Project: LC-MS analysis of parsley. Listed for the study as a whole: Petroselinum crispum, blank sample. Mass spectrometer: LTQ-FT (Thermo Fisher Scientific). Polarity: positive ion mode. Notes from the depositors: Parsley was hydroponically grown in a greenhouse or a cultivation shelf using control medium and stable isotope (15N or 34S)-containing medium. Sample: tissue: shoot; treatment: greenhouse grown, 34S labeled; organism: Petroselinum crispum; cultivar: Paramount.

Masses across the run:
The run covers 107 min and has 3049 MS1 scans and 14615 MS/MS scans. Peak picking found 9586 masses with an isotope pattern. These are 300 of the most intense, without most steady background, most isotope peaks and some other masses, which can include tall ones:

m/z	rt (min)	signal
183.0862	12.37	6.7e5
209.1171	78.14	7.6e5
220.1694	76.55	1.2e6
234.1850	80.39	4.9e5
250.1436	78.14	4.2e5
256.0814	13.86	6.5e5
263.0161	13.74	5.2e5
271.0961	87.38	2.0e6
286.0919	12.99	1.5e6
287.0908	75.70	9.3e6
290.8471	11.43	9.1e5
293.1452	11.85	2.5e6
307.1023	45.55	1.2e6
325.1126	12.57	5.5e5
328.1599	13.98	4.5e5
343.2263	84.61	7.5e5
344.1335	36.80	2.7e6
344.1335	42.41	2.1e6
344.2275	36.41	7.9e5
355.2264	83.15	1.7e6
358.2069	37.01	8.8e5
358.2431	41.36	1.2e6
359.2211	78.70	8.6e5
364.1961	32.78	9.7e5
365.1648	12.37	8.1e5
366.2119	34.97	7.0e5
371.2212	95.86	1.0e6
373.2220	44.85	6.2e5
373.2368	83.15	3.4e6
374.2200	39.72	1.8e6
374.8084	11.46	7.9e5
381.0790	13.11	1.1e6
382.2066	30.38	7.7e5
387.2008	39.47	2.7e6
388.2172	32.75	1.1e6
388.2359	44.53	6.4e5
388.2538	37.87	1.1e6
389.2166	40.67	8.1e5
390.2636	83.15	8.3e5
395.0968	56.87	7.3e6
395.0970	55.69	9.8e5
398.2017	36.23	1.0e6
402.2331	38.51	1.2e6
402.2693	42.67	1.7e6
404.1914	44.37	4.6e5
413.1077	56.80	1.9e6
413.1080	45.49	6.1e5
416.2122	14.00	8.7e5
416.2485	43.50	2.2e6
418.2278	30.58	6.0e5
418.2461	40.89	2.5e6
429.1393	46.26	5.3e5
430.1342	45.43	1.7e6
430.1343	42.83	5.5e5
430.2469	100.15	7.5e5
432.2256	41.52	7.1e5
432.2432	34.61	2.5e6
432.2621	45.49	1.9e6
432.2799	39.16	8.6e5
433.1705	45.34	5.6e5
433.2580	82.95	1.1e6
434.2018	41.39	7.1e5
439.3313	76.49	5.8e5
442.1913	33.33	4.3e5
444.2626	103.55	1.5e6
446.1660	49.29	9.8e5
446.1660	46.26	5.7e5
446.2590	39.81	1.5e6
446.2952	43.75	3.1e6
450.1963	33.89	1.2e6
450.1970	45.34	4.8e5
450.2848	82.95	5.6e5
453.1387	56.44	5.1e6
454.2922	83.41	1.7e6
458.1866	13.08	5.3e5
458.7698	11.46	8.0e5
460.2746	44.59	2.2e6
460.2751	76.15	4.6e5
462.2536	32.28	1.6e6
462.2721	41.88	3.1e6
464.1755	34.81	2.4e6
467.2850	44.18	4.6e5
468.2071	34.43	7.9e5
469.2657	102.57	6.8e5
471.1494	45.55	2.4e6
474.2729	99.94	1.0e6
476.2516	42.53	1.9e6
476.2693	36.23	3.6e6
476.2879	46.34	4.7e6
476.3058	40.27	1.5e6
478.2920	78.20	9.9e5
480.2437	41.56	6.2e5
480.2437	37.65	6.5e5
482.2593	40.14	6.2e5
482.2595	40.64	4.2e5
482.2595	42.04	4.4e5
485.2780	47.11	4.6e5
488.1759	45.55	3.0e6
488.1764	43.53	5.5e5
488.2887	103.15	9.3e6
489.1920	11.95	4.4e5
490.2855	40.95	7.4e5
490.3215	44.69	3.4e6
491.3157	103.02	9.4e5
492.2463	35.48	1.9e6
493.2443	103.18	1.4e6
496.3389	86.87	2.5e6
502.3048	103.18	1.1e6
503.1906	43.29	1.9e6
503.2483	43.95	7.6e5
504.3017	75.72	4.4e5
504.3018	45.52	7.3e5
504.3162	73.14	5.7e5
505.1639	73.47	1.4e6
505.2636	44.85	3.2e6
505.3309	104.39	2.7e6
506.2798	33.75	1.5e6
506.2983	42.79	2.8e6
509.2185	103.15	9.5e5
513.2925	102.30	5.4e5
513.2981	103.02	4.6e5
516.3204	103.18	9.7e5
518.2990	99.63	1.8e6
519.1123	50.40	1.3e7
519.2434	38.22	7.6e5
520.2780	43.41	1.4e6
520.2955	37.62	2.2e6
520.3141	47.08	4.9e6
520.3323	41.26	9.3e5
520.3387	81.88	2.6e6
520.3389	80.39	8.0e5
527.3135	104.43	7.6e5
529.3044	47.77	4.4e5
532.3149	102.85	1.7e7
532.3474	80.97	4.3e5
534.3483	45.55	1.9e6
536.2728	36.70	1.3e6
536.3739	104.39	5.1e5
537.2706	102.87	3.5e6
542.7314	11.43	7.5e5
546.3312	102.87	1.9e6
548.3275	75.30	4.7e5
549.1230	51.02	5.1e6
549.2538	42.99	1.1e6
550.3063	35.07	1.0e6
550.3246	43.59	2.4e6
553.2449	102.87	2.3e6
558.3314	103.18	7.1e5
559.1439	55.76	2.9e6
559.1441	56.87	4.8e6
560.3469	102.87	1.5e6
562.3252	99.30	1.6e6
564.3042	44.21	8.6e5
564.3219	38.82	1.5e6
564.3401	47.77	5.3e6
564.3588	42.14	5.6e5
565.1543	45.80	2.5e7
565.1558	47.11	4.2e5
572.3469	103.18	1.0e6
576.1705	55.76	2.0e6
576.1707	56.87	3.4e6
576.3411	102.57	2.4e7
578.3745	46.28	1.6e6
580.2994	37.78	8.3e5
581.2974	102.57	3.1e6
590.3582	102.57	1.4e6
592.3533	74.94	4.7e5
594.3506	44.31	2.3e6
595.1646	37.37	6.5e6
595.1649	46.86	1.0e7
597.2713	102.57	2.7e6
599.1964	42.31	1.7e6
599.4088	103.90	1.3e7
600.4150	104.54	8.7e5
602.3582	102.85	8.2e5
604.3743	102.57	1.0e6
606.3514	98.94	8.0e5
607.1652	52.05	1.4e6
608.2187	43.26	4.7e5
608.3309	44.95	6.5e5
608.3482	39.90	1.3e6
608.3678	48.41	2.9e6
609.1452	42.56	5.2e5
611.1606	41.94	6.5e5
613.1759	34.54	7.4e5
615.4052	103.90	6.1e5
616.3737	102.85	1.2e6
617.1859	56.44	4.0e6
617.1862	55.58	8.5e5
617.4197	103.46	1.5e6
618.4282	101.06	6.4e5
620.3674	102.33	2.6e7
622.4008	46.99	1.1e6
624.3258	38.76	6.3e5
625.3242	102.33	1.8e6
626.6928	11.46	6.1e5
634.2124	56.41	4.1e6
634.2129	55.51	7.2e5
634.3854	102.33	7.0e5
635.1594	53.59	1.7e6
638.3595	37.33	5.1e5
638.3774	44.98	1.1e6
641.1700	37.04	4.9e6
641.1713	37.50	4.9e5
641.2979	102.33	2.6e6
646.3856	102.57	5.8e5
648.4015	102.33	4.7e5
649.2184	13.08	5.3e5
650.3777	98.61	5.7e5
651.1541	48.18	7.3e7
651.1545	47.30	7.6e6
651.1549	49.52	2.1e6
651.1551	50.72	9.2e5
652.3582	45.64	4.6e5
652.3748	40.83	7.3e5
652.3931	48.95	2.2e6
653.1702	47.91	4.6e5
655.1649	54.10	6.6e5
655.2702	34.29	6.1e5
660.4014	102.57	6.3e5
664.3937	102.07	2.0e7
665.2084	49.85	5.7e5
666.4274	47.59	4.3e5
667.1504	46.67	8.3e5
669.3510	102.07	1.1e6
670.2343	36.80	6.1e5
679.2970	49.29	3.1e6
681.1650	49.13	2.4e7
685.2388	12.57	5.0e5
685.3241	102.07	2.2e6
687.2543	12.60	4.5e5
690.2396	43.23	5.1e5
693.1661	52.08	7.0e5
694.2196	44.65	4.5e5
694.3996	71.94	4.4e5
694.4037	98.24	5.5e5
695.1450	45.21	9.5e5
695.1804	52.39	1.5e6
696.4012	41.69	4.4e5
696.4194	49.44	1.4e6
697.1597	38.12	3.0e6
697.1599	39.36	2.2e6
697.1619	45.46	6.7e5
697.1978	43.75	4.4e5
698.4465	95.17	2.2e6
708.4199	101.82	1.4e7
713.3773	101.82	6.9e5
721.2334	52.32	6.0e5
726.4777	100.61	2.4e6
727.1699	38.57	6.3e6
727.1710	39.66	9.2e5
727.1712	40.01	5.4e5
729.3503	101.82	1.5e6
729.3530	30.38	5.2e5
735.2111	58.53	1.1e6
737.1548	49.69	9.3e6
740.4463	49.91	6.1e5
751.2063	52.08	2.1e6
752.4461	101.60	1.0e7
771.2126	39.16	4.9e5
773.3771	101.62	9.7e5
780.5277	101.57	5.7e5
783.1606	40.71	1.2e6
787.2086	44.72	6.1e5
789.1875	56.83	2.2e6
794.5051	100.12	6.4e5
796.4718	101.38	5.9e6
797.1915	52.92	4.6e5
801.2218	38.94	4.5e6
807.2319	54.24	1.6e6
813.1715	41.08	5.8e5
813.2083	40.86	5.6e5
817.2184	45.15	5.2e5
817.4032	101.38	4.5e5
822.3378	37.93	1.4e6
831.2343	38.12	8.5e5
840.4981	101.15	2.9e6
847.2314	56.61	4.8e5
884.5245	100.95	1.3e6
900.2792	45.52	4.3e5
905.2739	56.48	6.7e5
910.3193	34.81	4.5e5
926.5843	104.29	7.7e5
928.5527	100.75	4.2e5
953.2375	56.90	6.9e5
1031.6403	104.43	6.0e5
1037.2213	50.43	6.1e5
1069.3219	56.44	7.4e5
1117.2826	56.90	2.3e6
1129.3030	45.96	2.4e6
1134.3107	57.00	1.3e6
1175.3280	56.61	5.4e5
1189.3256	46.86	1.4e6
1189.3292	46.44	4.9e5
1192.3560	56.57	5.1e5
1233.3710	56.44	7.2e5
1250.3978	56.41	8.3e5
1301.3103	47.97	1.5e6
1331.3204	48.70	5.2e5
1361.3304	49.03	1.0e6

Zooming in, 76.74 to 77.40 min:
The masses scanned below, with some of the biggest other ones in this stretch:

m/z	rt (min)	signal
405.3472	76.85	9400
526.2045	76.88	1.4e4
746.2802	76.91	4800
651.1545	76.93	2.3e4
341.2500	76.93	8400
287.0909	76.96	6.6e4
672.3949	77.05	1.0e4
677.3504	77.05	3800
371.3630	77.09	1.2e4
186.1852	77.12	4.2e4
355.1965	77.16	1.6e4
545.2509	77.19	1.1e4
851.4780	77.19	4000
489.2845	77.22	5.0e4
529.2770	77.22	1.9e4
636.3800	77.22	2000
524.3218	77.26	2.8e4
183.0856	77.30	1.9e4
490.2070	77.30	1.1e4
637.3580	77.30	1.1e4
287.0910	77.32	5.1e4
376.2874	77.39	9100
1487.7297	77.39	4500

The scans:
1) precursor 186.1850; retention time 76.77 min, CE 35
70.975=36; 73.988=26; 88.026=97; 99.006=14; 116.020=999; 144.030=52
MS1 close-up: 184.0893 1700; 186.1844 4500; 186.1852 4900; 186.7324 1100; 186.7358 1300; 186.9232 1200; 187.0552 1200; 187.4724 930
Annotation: Composition C11H24NO+; not identified further. A better scan would help confirm this. Some main peaks are unassigned, so the spectrum may be mixed. The spectrum may be mixed.

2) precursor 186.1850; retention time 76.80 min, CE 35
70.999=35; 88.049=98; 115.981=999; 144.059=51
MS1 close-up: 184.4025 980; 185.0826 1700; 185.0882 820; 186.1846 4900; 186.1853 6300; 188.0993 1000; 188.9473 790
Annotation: Ion formula probably C11H24NO+. Some main peaks are unassigned, so the spectrum may be mixed.

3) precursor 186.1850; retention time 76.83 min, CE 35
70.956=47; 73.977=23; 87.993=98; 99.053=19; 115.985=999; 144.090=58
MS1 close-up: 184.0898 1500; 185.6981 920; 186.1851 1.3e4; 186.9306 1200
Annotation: Composition C11H24NO+; not identified further. A better scan would help confirm this. Some main peaks are unassigned, so the spectrum may be mixed.

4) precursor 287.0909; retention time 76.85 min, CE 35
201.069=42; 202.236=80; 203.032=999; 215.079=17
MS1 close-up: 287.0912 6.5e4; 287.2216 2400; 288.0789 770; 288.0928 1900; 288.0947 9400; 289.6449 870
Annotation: Composition C16H15O5+; not identified further. A better scan would help confirm this.

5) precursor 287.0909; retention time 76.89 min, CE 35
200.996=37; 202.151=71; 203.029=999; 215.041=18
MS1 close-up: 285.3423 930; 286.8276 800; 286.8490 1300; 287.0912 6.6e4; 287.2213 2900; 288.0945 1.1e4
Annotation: Composition C16H15O5+; not identified further. A better scan would help confirm this. Some main peaks are unassigned, so the spectrum may be mixed.

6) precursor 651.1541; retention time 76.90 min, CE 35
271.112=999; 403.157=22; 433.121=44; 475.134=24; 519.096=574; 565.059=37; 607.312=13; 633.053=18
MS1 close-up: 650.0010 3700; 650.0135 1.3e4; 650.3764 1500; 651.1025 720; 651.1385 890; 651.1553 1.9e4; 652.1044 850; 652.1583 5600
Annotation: Composition C29H31O17+; not identified further. A better scan would help confirm this.
Annotated peaks:
- 271.112: C20H15O+
- 519.096: C20H23O16+ (loss of C9H8O)

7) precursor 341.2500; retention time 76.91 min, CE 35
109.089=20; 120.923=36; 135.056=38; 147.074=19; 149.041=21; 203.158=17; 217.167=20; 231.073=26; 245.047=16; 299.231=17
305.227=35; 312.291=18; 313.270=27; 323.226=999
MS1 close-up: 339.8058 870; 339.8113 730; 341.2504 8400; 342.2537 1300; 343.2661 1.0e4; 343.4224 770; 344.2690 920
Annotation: Ion formula probably C20H37O2S+. A better scan would help confirm this. Some main peaks are unassigned, so the spectrum may be mixed.

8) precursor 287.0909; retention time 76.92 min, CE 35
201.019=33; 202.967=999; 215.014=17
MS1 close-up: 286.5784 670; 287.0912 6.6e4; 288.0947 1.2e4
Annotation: Composition C16H15O5+; not identified further. A better scan would help confirm this. Some main peaks are unassigned, so the spectrum may be mixed.

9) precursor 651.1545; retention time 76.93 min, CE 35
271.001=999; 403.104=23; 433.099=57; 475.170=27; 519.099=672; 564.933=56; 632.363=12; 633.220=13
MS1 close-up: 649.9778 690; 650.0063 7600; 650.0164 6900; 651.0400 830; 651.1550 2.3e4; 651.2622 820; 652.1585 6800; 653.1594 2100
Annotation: Composition C29H31O17+; not identified further. A better scan would help confirm this.

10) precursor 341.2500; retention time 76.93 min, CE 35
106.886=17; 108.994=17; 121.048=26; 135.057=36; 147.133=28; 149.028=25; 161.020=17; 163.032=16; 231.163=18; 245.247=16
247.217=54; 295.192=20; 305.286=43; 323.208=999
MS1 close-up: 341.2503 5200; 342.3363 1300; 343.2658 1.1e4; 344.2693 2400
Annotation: Ion formula probably C20H37O2S+. A better scan would help confirm this. Some main peaks are unassigned, so the spectrum may be mixed.

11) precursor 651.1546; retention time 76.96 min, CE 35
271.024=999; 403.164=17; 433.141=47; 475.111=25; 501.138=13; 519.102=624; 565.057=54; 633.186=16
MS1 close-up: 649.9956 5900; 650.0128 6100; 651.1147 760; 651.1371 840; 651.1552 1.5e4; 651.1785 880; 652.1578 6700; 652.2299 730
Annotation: Composition C29H31O17+; not identified further. A better scan would help confirm this.

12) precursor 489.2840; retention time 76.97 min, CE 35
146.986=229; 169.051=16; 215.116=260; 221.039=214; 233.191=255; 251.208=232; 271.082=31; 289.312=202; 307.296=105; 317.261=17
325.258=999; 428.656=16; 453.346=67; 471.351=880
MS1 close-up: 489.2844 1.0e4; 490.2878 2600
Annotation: Ion formula probably C28H41O7+. A better scan would help confirm this. Some main peaks are unassigned, so the spectrum may be mixed.

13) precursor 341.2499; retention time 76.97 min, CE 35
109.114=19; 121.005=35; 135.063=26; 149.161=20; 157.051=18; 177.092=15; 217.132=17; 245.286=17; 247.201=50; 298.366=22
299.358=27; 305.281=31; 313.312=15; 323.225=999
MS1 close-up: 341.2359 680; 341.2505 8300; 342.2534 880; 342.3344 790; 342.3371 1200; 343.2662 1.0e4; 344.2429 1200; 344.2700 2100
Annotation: Ion formula probably C20H37O2S+. A better scan would help confirm this. Some main peaks are unassigned, so the spectrum may be mixed.

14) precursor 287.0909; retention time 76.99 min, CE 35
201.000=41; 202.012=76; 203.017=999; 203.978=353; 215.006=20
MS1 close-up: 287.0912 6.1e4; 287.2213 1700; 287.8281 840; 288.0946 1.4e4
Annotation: Composition C16H15O5+; not identified further. A better scan would help confirm this. Some main peaks are unassigned, so the spectrum may be mixed.

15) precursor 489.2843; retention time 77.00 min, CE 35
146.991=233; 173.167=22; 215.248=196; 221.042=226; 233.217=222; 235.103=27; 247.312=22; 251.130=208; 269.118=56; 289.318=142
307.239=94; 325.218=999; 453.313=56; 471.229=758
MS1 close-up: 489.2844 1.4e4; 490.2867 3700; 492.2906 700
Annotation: Ion formula probably C28H41O7+. Some main peaks are unassigned, so the spectrum may be mixed.

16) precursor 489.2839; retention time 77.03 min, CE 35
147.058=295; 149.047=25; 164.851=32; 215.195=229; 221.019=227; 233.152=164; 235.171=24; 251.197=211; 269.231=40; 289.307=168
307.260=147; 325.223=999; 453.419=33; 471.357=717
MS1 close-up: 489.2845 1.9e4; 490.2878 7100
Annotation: Ion formula probably C28H41O7+. A better scan would help confirm this. Some main peaks are unassigned, so the spectrum may be mixed.

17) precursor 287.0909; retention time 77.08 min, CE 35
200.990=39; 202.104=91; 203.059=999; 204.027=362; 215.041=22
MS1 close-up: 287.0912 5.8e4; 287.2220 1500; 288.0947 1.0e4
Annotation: Composition C16H15O5+; not identified further. A better scan would help confirm this. Some main peaks are unassigned, so the spectrum may be mixed.

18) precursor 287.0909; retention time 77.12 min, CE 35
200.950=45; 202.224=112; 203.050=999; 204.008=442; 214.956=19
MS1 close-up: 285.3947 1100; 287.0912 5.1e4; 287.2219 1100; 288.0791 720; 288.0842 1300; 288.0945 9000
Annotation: [M+H]+ of C16H14O5; a weak lead is Pabulenol, C=C(C)C(O)COc1c2ccoc2cc2oc(=O)ccc12 or something close to it. Class: Coumarins and derivatives. A better scan would help confirm this.

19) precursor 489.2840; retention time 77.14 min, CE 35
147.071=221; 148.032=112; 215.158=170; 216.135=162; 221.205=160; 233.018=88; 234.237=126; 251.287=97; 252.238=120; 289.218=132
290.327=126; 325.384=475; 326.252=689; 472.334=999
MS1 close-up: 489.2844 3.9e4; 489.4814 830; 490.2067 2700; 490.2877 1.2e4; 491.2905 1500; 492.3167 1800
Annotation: Ion formula probably C28H41O7+. A better scan would help confirm this. Some main peaks are unassigned, so the spectrum may be mixed.

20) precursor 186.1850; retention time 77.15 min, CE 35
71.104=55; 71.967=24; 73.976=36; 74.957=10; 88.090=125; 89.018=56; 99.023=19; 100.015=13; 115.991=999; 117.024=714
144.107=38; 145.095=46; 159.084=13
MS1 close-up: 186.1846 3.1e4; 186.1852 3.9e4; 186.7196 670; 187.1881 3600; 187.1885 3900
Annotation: Composition C11H24NO+; not identified further. A better scan would help confirm this. Some main peaks are unassigned, so the spectrum may be mixed.

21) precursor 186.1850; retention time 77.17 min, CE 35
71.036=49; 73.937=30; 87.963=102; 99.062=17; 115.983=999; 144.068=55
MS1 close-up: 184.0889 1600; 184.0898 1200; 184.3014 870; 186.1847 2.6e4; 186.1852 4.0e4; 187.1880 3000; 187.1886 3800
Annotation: Composition C11H24NO+; not identified further. A better scan would help confirm this. Some main peaks are unassigned, so the spectrum may be mixed.

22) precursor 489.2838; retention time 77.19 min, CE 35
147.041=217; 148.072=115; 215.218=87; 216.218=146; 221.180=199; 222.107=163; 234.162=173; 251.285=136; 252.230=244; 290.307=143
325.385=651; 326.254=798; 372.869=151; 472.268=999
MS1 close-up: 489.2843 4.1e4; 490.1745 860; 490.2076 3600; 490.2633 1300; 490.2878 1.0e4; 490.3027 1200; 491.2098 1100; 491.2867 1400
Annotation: Ion formula probably C28H41O7+. A better scan would help confirm this. Some main peaks are unassigned, so the spectrum may be mixed.

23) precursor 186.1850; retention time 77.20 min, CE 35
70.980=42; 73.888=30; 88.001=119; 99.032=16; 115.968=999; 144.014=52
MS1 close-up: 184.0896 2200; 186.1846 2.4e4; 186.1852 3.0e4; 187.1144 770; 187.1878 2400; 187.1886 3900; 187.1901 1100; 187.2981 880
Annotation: Composition C11H24NO+; not identified further. A better scan would help confirm this. Some main peaks are unassigned, so the spectrum may be mixed.

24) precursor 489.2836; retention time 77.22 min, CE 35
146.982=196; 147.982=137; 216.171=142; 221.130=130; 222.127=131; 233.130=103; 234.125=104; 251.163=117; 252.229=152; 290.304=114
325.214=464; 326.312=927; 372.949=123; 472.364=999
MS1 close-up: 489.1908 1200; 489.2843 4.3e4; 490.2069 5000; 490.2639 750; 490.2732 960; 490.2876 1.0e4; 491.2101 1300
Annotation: Ion formula probably C28H41O7+. A better scan would help confirm this. Some main peaks are unassigned, so the spectrum may be mixed.

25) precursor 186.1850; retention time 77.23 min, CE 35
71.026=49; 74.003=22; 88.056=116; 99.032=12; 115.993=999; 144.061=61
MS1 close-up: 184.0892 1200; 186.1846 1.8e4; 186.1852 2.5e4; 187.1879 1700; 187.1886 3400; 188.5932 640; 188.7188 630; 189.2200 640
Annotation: Composition C11H24NO+; not identified further. A better scan would help confirm this. Some main peaks are unassigned, so the spectrum may be mixed.

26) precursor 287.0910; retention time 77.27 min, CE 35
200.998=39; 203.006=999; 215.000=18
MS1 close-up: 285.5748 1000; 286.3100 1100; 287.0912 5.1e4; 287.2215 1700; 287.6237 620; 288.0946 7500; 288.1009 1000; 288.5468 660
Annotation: Composition C16H15O5+; not identified further. A better scan would help confirm this. Some main peaks are unassigned, so the spectrum may be mixed.

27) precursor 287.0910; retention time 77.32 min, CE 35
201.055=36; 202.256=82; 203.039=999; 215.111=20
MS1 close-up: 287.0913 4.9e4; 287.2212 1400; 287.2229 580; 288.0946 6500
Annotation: Composition C16H15O5+; not identified further. A better scan would help confirm this. Some main peaks are unassigned, so the spectrum may be mixed.

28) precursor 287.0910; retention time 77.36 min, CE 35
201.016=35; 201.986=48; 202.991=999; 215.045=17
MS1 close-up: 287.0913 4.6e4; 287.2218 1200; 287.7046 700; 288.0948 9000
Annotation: Composition C16H15O5+; not identified further. A better scan would help confirm this. Some main peaks are unassigned, so the spectrum may be mixed.

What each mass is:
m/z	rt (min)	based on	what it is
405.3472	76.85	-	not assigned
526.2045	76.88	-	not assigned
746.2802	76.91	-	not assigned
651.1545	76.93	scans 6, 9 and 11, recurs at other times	probably C29H31O17+ (perhaps background, or a peak's tail)
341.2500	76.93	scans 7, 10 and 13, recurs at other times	tentatively C20H37O2S+ (the spectrum may be mixed) (perhaps background, or a peak's tail)
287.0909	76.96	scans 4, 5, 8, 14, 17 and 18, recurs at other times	tentatively Pabulenol or an isomer, C16H14O5 [M+H]+ (perhaps background, or a peak's tail)
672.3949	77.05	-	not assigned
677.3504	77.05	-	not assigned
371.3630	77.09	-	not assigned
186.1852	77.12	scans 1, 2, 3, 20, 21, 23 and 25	probably C11H24NO+ (the spectrum may be mixed)
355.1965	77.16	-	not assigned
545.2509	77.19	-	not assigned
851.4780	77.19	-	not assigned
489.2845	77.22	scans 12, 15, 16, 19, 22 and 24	tentatively C28H41O7+ (the spectrum may be mixed)
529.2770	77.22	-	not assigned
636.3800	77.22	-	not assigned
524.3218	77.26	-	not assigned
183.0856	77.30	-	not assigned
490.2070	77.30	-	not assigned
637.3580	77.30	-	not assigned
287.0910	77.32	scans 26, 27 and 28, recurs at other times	probably C16H15O5+ (the spectrum may be mixed) (perhaps background, or a peak's tail)
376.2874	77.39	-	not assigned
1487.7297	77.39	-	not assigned